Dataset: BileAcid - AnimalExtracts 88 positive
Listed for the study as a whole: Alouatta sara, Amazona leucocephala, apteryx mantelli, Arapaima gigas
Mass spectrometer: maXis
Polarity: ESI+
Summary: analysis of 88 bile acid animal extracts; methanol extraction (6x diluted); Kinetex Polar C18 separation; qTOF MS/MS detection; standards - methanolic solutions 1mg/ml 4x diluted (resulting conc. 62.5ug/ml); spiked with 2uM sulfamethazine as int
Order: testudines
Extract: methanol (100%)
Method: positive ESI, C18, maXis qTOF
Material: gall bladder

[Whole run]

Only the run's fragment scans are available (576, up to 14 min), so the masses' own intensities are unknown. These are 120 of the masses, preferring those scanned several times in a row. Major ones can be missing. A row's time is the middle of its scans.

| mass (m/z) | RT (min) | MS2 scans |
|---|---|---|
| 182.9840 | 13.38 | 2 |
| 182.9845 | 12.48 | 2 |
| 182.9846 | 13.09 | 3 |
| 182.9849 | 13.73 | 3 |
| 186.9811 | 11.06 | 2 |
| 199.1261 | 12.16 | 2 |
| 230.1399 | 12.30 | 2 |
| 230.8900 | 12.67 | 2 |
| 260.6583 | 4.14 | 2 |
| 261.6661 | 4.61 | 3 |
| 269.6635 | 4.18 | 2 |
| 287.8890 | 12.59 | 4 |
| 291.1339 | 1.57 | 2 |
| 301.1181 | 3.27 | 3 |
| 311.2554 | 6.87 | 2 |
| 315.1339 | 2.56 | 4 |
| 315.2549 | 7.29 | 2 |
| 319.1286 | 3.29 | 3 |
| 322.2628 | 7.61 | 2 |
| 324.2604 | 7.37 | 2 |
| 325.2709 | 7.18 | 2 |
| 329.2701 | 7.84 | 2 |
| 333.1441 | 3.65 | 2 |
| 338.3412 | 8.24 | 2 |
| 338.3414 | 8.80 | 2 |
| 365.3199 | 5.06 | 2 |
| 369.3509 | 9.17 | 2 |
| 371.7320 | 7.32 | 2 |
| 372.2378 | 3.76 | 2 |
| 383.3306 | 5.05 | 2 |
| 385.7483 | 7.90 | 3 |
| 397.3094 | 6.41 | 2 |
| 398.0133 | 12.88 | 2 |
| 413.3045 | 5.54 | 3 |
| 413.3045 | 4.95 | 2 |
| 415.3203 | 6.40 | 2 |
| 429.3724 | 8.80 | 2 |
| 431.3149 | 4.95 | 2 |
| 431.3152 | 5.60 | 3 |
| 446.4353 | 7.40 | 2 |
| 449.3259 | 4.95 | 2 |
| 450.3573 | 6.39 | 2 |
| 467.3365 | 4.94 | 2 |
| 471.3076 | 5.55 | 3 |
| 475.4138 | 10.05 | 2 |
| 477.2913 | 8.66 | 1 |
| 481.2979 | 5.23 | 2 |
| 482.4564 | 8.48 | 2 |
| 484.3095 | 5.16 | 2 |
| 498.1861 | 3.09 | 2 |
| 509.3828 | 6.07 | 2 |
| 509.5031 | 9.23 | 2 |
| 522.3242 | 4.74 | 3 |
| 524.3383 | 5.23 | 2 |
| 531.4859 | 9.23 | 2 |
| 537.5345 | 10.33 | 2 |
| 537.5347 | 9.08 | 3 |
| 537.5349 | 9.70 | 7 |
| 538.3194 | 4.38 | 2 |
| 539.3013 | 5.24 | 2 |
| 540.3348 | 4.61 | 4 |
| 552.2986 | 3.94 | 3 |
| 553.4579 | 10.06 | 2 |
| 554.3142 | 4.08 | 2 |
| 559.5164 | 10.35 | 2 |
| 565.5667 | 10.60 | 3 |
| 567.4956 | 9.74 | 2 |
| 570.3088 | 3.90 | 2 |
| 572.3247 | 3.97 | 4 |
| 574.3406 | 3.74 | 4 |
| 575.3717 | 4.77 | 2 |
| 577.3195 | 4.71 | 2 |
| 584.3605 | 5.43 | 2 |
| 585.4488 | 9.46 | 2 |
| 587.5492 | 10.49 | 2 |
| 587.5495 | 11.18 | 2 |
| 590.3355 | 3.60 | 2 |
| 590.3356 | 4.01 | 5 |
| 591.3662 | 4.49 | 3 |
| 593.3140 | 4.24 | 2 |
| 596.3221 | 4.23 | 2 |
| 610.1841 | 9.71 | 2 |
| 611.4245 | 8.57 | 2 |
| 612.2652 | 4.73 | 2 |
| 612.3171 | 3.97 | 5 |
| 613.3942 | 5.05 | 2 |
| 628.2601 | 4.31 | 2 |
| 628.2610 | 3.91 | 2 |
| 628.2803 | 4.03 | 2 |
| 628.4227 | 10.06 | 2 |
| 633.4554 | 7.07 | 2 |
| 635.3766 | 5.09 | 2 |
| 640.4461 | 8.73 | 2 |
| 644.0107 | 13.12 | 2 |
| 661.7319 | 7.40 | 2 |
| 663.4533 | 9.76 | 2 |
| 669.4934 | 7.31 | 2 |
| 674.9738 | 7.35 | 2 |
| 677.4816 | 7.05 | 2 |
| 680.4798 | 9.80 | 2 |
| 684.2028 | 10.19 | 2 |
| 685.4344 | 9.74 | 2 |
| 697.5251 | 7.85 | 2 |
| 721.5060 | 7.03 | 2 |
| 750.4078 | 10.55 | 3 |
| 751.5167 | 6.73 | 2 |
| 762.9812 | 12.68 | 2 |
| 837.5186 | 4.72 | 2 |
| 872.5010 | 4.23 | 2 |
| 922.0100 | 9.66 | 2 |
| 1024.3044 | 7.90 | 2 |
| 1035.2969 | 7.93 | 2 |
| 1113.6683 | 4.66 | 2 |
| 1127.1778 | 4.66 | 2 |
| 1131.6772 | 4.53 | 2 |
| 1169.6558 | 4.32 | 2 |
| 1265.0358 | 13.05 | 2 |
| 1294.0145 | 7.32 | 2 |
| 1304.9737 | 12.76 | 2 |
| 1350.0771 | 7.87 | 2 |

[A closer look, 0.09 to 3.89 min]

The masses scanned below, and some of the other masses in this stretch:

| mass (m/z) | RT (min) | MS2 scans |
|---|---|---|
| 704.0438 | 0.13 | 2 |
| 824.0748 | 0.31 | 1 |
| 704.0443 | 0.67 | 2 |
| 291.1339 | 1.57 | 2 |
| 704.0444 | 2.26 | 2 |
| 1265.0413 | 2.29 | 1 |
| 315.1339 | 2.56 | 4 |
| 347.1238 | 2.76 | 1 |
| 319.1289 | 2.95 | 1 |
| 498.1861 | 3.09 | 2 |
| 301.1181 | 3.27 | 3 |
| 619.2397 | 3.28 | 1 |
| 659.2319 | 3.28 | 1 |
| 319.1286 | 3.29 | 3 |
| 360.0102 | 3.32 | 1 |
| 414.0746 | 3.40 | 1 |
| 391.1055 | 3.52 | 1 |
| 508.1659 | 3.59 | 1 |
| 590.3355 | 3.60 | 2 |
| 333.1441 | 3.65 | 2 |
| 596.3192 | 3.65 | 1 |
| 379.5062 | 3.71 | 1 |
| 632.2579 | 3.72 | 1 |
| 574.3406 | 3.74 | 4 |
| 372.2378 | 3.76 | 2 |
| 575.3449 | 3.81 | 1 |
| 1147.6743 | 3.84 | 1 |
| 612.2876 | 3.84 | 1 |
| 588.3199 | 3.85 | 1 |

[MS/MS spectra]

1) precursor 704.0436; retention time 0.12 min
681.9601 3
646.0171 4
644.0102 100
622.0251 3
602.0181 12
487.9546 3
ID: Level 4: C19H21ClF3N3O20 | [M+H]+.
Annotated peaks: 644.0102 C18H18ClF3NO19+ (CH4N2O lost)

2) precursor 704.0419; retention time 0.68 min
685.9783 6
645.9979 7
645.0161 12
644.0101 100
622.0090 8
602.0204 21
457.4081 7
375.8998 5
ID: C19H22ClF3N3O20+ fits the precursor's mass; [M+H]+ of C19H21ClF3N3O20. Structure not assigned.
Annotated peaks: 622.0090 C18H18ClFNO20+ (CH4F2N2 lost); 644.0101 C18H18ClF3NO19+ (CH4N2O lost); 645.9979 C16H16ClF3N3O19+ (C3H6O lost)

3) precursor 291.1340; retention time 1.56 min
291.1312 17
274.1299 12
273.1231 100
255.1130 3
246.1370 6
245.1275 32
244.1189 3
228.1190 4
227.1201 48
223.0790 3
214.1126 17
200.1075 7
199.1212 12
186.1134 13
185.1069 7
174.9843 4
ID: Ion C15H19N2O4+, likely [M+H]+ of C15H18N2O4; structure open. Confidence 0.94.
Annotated peaks: 185.1069 C12H13N2+; 200.1075 C13H14NO+ (C2H5NO3 lost); 245.1275 C14H17N2O2+ (CH2O2 lost); 273.1231 C15H17N2O3+ (H2O lost); 274.1299 C15H18N2O3+•; 291.1312 C15H19N2O4+ precursor

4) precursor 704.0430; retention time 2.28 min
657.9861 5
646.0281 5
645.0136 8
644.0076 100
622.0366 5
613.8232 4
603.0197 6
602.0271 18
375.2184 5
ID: Ion C19H22ClF3N3O20+; neutral C19H21ClF3N3O20, RDBE 9; structure open.
Annotated peaks: 602.0271 C18H18ClFN3O17+; 644.0076 C18H18ClF3NO19+ (CH4N2O lost); 657.9861 C18H16ClF3NO20+ (CH6N2 lost)

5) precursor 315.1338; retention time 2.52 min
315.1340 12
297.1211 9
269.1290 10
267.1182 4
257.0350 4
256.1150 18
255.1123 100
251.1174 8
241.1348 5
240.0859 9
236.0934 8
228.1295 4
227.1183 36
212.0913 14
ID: Ion C17H19N2O4+, likely [M+H]+ of C17H18N2O4; structure open. Confidence 0.95.
Candidates for C17H18N2O4 [M+H]+, with the chance of each: 0.17 DMCM, CCc1c(C(=O)OC)ncc2[nH]c3cc(OC)c(OC)cc3c12; 0.83 something else
Annotated peaks: 212.0913 C10H14NO4+; 227.1183 C14H15N2O+ (C3H4O3 lost); 251.1174 C16H15N2O+ (CH2O2 + H2O lost); 255.1123 C15H15N2O2+ (C2H4O2 lost); 315.1340 C17H19N2O4+ precursor

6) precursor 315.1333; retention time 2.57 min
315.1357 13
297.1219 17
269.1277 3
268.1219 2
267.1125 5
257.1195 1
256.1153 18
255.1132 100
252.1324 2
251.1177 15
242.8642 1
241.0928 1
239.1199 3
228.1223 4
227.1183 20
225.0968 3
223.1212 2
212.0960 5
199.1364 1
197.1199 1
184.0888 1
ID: Ion C17H19N2O4+, likely [M+H]+ of C17H18N2O4; structure open. Confidence 0.97.
Candidates for C17H18N2O4 [M+H]+, with the chance of each: 0.17 DMCM, CCc1c(C(=O)OC)ncc2[nH]c3cc(OC)c(OC)cc3c12; 0.83 something else
Annotated peaks: 251.1177 C16H15N2O+ (CH2O2 + H2O lost); 255.1132 C15H15N2O2+ (C2H4O2 lost); 267.1125 C16H15N2O2+ (CH4O2 lost); 297.1219 C17H17N2O3+ (H2O lost); 315.1357 C17H19N2O4+ precursor

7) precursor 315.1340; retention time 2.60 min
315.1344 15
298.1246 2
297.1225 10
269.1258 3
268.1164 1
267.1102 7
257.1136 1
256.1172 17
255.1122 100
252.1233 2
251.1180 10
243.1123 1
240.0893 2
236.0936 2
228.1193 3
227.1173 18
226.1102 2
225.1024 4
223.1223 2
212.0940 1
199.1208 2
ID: Ion C17H19N2O4+, likely [M+H]+ of C17H18N2O4; structure open. Confidence 0.97.
Candidates for C17H18N2O4 [M+H]+, with the chance of each: 0.17 DMCM, CCc1c(C(=O)OC)ncc2[nH]c3cc(OC)c(OC)cc3c12; 0.83 something else
Annotated peaks: 225.1024 C14H13N2O+ (C3H6O3 lost); 227.1173 C14H15N2O+ (C3H4O3 lost); 251.1180 C16H15N2O+ (CH2O2 + H2O lost); 255.1122 C15H15N2O2+ (C2H4O2 lost); 297.1225 C17H17N2O3+ (H2O lost); 315.1344 C17H19N2O4+ precursor

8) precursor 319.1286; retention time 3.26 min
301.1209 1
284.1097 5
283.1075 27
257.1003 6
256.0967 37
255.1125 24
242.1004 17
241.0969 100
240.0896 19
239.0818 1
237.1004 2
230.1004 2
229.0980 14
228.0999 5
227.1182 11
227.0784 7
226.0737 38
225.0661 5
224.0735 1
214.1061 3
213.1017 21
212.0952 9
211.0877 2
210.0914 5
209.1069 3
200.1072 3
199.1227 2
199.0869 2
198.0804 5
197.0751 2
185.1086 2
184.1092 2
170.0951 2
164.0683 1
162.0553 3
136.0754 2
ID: Ion C16H19N2O5+, likely [M+H]+ of C16H18N2O5; structure open. Confidence 0.94.
Candidates for C16H18N2O5 [M+H]+, with the chance of each: 0.10 C=CC1=C(C)C(O)(C=C2NC(=O)C(CCC(=O)O)=C2C)NC1=O; 0.08 C=CC1=C(C)C(=O)NC1(O)C=C1NC(=O)C(CCC(=O)O)=C1C; 0.05 C=CC1=C(C)C(=O)NC1=CC1(O)NC(=O)C(CCC(=O)O)=C1C; 0.77 something else
Annotated peaks: 210.0914 C14H12NO+; 213.1017 C13H13N2O+; 225.0661 C13H9N2O2+; 226.0737 C13H10N2O2+•; 227.1182 C14H15N2O+ (C2H4O4 lost); 240.0896 C14H12N2O2+•; 241.0969 C14H13N2O2+ (C2H6O3 lost); 255.1125 C15H15N2O2+ (CH2O2 + H2O lost); 256.0967 C15H14NO3+ (CH5NO2 lost); 283.1075 C16H15N2O3+ (2 H2O lost)

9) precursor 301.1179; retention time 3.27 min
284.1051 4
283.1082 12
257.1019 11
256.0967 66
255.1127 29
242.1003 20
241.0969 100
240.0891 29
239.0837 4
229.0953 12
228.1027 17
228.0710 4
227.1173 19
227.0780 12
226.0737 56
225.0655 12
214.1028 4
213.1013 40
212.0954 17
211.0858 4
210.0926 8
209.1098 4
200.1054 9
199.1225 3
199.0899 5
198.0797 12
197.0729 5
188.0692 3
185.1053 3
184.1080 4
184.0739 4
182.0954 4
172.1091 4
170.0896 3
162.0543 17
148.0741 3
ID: Elutes with scan 8, and the two masses fit one molecule, C16H18N2O5, as [M+H]+ there and [M+H-H2O]+ here. So this ion is probably C16H17N2O4+.
Annotated peaks: 162.0543 C9H8NO2+; 211.0858 C13H11N2O+ (C3H6O3 lost); 213.1013 C13H13N2O+ (C3H4O3 lost); 225.0655 C13H9N2O2+ (C3H8O2 lost); 226.0737 C13H10N2O2+•; 227.1173 C14H15N2O+ (C2H2O3 lost); 240.0891 C14H12N2O2+•; 241.0969 C14H13N2O2+ (C2H4O2 lost); 255.1127 C15H15N2O2+ (CH2O2 lost); 256.0967 C15H14NO3+ (CH3NO lost); 283.1082 C16H15N2O3+ (H2O lost)

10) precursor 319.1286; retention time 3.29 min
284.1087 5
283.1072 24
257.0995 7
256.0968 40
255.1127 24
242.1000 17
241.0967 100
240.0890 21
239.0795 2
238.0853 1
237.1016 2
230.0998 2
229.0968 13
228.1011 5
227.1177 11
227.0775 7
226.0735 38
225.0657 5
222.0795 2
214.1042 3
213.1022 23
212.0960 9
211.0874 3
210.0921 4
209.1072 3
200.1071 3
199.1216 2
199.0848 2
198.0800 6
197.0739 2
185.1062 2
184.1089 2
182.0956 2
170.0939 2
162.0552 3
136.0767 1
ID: Ion C16H19N2O5+, likely [M+H]+ of C16H18N2O5; structure open. Confidence 0.94.
Candidates for C16H18N2O5 [M+H]+, with the chance of each: 0.10 C=CC1=C(C)C(O)(C=C2NC(=O)C(CCC(=O)O)=C2C)NC1=O; 0.08 C=CC1=C(C)C(=O)NC1(O)C=C1NC(=O)C(CCC(=O)O)=C1C; 0.05 C=CC1=C(C)C(=O)NC1=CC1(O)NC(=O)C(CCC(=O)O)=C1C; 0.77 something else
Annotated peaks: 213.1022 C13H13N2O+; 225.0657 C13H9N2O2+; 226.0735 C13H10N2O2+•; 227.1177 C14H15N2O+ (C2H4O4 lost); 228.1011 C14H14NO2+ (C2H5NO3 lost); 229.0968 C13H13N2O2+ (C3H6O3 lost); 240.0890 C14H12N2O2+•; 241.0967 C14H13N2O2+ (C2H6O3 lost); 255.1127 C15H15N2O2+ (CH2O2 + H2O lost); 256.0968 C15H14NO3+ (CH5NO2 lost); 283.1072 C16H15N2O3+ (2 H2O lost)

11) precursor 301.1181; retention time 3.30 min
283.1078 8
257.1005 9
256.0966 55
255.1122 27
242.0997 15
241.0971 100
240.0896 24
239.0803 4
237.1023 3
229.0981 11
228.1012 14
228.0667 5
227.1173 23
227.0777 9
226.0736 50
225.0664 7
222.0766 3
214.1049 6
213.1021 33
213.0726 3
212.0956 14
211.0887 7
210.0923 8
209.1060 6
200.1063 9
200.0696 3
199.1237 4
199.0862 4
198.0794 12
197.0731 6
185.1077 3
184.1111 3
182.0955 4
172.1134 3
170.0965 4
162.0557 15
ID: Comes out with scan 8, and together they fit one molecule, C16H18N2O5, as [M+H]+ there and [M+H-H2O]+ here. So this ion is probably C16H17N2O4+.
Annotated peaks: 170.0965 C12H12N+; 200.1063 C13H14NO+; 209.1060 C14H13N2+ (C2H4O4 lost); 213.1021 C13H13N2O+ (C3H4O3 lost); 226.0736 C13H10N2O2+•; 227.1173 C14H15N2O+ (C2H2O3 lost); 228.1012 C14H14NO2+ (C2H3NO2 lost); 240.0896 C14H12N2O2+•; 241.0971 C14H13N2O2+ (C2H4O2 lost); 255.1122 C15H15N2O2+ (CH2O2 lost); 256.0966 C15H14NO3+ (CH3NO lost); 283.1078 C16H15N2O3+ (H2O lost)

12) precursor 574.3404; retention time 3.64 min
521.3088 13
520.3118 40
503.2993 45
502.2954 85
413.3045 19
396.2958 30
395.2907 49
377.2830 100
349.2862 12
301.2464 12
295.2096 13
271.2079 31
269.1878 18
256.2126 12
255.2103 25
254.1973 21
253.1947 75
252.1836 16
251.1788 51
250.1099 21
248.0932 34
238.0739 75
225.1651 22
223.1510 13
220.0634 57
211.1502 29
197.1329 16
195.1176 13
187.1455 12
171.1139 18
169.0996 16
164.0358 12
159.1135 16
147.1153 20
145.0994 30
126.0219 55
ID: [M+H]+ of C29H51NO8S; probably CC(CCC(O)C(C)C(=O)NCCS(=O)(=O)O)C1CCC2C3C(O)CC4CC(O)CCC4(C)C3CC(O)C12C or a near isomer. Confidence 0.86.
Annotated peaks: 126.0219 C2H8NO3S+; 197.1329 C15H17+; 211.1502 C13H23S+; 220.0634 C8H14NO4S+; 223.1510 C14H23S+; 238.0739 C8H16NO5S+; 250.1099 C10H20NO4S+; 251.1788 C19H23+; 253.1947 C19H25+; 255.2103 C19H27+; 271.2079 C16H31OS+; 295.2096 C14H31O6+; 377.2830 C27H37O+; 396.2958 C19H42NO7+; 413.3045 C27H41O3+

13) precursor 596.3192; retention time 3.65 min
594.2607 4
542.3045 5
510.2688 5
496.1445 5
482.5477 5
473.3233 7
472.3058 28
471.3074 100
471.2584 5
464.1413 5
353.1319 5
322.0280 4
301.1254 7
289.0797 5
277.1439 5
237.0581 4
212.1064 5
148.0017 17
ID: Ion C29H51NNaO8S+, likely [M+Na]+ of C29H51NO8S; structure open. Confidence 0.92. Class: Steroids and steroid derivatives.
Candidates for C29H51NO8S [M+Na]+, with the chance of each: 0.07 CC(CCC(O)C(C)C1C(O)CC2C3C(O)CC4CC(O)CCC4(C)C3CCC21C)C(=O)NCCS(=O)(=O)O (in silico); 0.04 CC(CCC(O)C(C)C1CCC2C3C(O)CC4CC(O)CCC4(C)C3CC(O)C12C)C(=O)NCCS(=O)(=O)O (in silico); 0.04 CC(CCCC(C)C1CC(O)C2C3CC(O)C4(O)CC(O)CCC4(C)C3CCC12C)C(=O)NCCS(=O)(=O)O; 0.85 something else
Annotated peaks: 212.1064 C14H14NO+; 277.1439 C16H21O4+; 471.3074 C27H44NaO5+; 473.3233 C27H46NaO5+

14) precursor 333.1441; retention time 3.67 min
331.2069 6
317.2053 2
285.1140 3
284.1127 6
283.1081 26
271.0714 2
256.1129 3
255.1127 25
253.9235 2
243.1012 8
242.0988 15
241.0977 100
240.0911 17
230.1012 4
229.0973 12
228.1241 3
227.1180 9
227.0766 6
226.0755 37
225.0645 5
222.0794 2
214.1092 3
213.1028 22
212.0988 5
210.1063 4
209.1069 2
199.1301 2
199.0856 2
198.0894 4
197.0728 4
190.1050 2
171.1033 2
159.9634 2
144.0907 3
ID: Ion C17H21N2O5+, likely [M+H]+ of C17H20N2O5; structure open.

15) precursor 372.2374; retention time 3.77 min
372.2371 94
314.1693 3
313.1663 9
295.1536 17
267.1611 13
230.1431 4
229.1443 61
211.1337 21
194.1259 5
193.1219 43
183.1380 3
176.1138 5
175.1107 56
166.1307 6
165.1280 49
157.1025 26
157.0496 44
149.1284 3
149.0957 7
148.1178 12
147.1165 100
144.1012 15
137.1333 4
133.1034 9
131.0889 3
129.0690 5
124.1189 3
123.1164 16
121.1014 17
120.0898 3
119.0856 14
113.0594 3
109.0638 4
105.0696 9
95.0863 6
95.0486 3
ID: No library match. No formula scored well. Low-mass fragments fit 149.0957 C10H13O+, 147.1165 C11H15+, 129.0690 C10H9+, 123.1164 C9H15+, 121.1014 C9H13+, 119.0856 C9H11+, 105.0696 C8H9+.

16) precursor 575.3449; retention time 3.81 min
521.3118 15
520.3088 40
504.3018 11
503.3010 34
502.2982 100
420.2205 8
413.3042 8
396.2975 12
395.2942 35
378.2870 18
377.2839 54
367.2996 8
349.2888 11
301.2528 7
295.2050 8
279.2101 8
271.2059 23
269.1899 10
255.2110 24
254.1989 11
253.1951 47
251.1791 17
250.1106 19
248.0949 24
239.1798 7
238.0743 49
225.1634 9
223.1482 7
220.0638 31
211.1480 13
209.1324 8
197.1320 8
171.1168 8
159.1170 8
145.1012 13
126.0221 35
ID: Tentatively CC(CCC(O)C(C)C(=O)NCCS(=O)(=O)O)C1CCC2C3C(O)CC4CC(O)CCC4(C)C3CC(O)C12C or a related isomer (C29H51NO8S, [M+H]+). The selected precursor is its M+1 isotope peak. Confidence 0.64.

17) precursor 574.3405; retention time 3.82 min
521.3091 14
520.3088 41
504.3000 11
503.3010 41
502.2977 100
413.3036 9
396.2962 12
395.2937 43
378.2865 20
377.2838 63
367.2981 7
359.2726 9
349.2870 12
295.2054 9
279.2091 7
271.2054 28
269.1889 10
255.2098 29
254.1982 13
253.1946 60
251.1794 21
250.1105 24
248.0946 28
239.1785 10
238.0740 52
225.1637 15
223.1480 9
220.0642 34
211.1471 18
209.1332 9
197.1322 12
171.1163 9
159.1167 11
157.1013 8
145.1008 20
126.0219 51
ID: C29H51NO8S, [M+H]+: CC(CCC(O)C(C)C(=O)NCCS(=O)(=O)O)C1CCC2C3C(O)CC4CC(O)CCC4(C)C3CC(O)C12C or an isomer (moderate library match).
Annotated peaks: 126.0219 C2H8NO3S+; 145.1008 C11H13+; 159.1167 C12H15+; 171.1163 C13H15+; 211.1471 C16H19+; 225.1637 C17H21+; 239.1785 C18H23+; 248.0946 C10H18NO4S+; 250.1105 C10H20NO4S+; 253.1946 C19H25+; 255.2098 C19H27+; 349.2870 C26H37+; 377.2838 C27H37O+; 395.2937 C27H39O2+; 502.2977 C29H44NO4S+; 520.3088 C29H46NO5S+ (3 H2O lost)

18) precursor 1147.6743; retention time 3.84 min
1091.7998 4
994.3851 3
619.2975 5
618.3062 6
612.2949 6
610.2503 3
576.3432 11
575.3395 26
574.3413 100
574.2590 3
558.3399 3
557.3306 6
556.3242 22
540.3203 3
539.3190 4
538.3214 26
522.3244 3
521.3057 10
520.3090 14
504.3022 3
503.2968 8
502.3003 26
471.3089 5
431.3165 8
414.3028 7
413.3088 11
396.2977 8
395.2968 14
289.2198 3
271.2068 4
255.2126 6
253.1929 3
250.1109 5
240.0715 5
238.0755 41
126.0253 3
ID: Composition C58H103N2O16S2+; not identified further. Some main peaks are unassigned, so the spectrum may be mixed.

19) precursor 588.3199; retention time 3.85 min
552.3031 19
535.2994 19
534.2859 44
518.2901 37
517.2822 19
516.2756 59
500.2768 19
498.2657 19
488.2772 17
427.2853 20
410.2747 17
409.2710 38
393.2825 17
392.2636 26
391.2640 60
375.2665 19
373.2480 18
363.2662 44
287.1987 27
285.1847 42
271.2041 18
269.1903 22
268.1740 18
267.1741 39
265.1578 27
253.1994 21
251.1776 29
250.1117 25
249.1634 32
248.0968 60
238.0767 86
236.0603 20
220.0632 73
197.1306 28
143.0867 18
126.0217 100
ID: Tentative composition C29H50NO9S+. Confidence 0.61.
Annotated peaks: 126.0217 C2H8NO3S+; 220.0632 C8H14NO4S+; 238.0767 C19H10+•; 249.1634 C19H21+; 265.1578 C19H21O+; 267.1741 C19H23O+; 268.1740 C11H26NO6+; 269.1903 C19H25O+; 271.2041 C19H27O+; 285.1847 C19H25O2+; 287.1987 C19H27O2+; 363.2662 C26H35O+; 375.2665 C27H35O+; 391.2640 C24H39O2S+; 392.2636 C19H38NO7+; 409.2710 C27H37O3+; 427.2853 C24H43O4S+; 498.2657 C29H40NO4S+; 516.2756 C29H42NO5S+; 517.2822 C26H45O8S+ (C3H5NO lost); 534.2859 C29H44NO6S+ (3 H2O lost)

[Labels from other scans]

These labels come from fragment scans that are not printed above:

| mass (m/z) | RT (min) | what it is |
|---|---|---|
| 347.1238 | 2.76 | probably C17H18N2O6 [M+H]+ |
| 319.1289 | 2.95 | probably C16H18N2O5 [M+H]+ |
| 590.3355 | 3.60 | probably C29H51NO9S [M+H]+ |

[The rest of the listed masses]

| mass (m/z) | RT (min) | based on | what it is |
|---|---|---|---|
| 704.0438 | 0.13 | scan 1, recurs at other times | probably C19H21ClF3N3O20 [M+H]+ (perhaps background, or a peak's tail) |
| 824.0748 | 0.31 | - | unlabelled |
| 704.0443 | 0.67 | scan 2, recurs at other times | probably C19H21ClF3N3O20 [M+H]+ (perhaps background, or a peak's tail) |
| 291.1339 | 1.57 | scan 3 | probably C15H18N2O4 [M+H]+ |
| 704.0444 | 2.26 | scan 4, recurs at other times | C19H22ClF3N3O20+ (perhaps background, or a peak's tail) |
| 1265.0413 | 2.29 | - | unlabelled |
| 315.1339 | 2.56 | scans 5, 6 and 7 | probably C17H18N2O4 [M+H]+ |
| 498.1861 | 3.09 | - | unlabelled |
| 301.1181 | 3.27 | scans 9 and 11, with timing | probably [M+H-H2O]+ of the molecule that gives 319.1286 (C16H18N2O5) |
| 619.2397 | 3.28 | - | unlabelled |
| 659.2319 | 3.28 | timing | probably [2M+Na]+ of the molecule that gives 319.1286 (C16H18N2O5) |
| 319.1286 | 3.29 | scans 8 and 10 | probably C16H18N2O5 [M+H]+ |
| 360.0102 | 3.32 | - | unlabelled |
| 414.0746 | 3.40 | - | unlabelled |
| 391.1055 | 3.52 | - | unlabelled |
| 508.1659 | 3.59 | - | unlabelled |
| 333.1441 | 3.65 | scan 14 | probably C17H20N2O5 [M+H]+ |
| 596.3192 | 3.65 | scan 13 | probably C29H51NO8S [M+Na]+ |
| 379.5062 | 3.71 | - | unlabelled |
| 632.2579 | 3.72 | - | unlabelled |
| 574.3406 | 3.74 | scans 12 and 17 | likely CC(CCC(O)C(C)C(=O)NCCS(=O)(=O)O)C1CCC2C3C(O)CC4CC(O)CCC4(C)C3CC(O)C12C or an isomer, C29H51NO8S [M+H]+ |
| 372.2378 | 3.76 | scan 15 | unlabelled |
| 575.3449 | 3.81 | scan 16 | perhaps an isotope peak of C29H52NO8S+ |
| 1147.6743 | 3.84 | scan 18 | probably C58H103N2O16S2+ (the spectrum may be mixed) |
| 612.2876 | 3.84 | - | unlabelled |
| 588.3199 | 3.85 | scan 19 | tentatively C29H50NO9S+ |

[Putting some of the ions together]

- At 3.29 min, 3 masses probably come from one molecule, C16H18N2O5: 319.1286 [M+H]+, 301.1181 [M+H-H2O]+ and 659.2319 [2M+Na]+.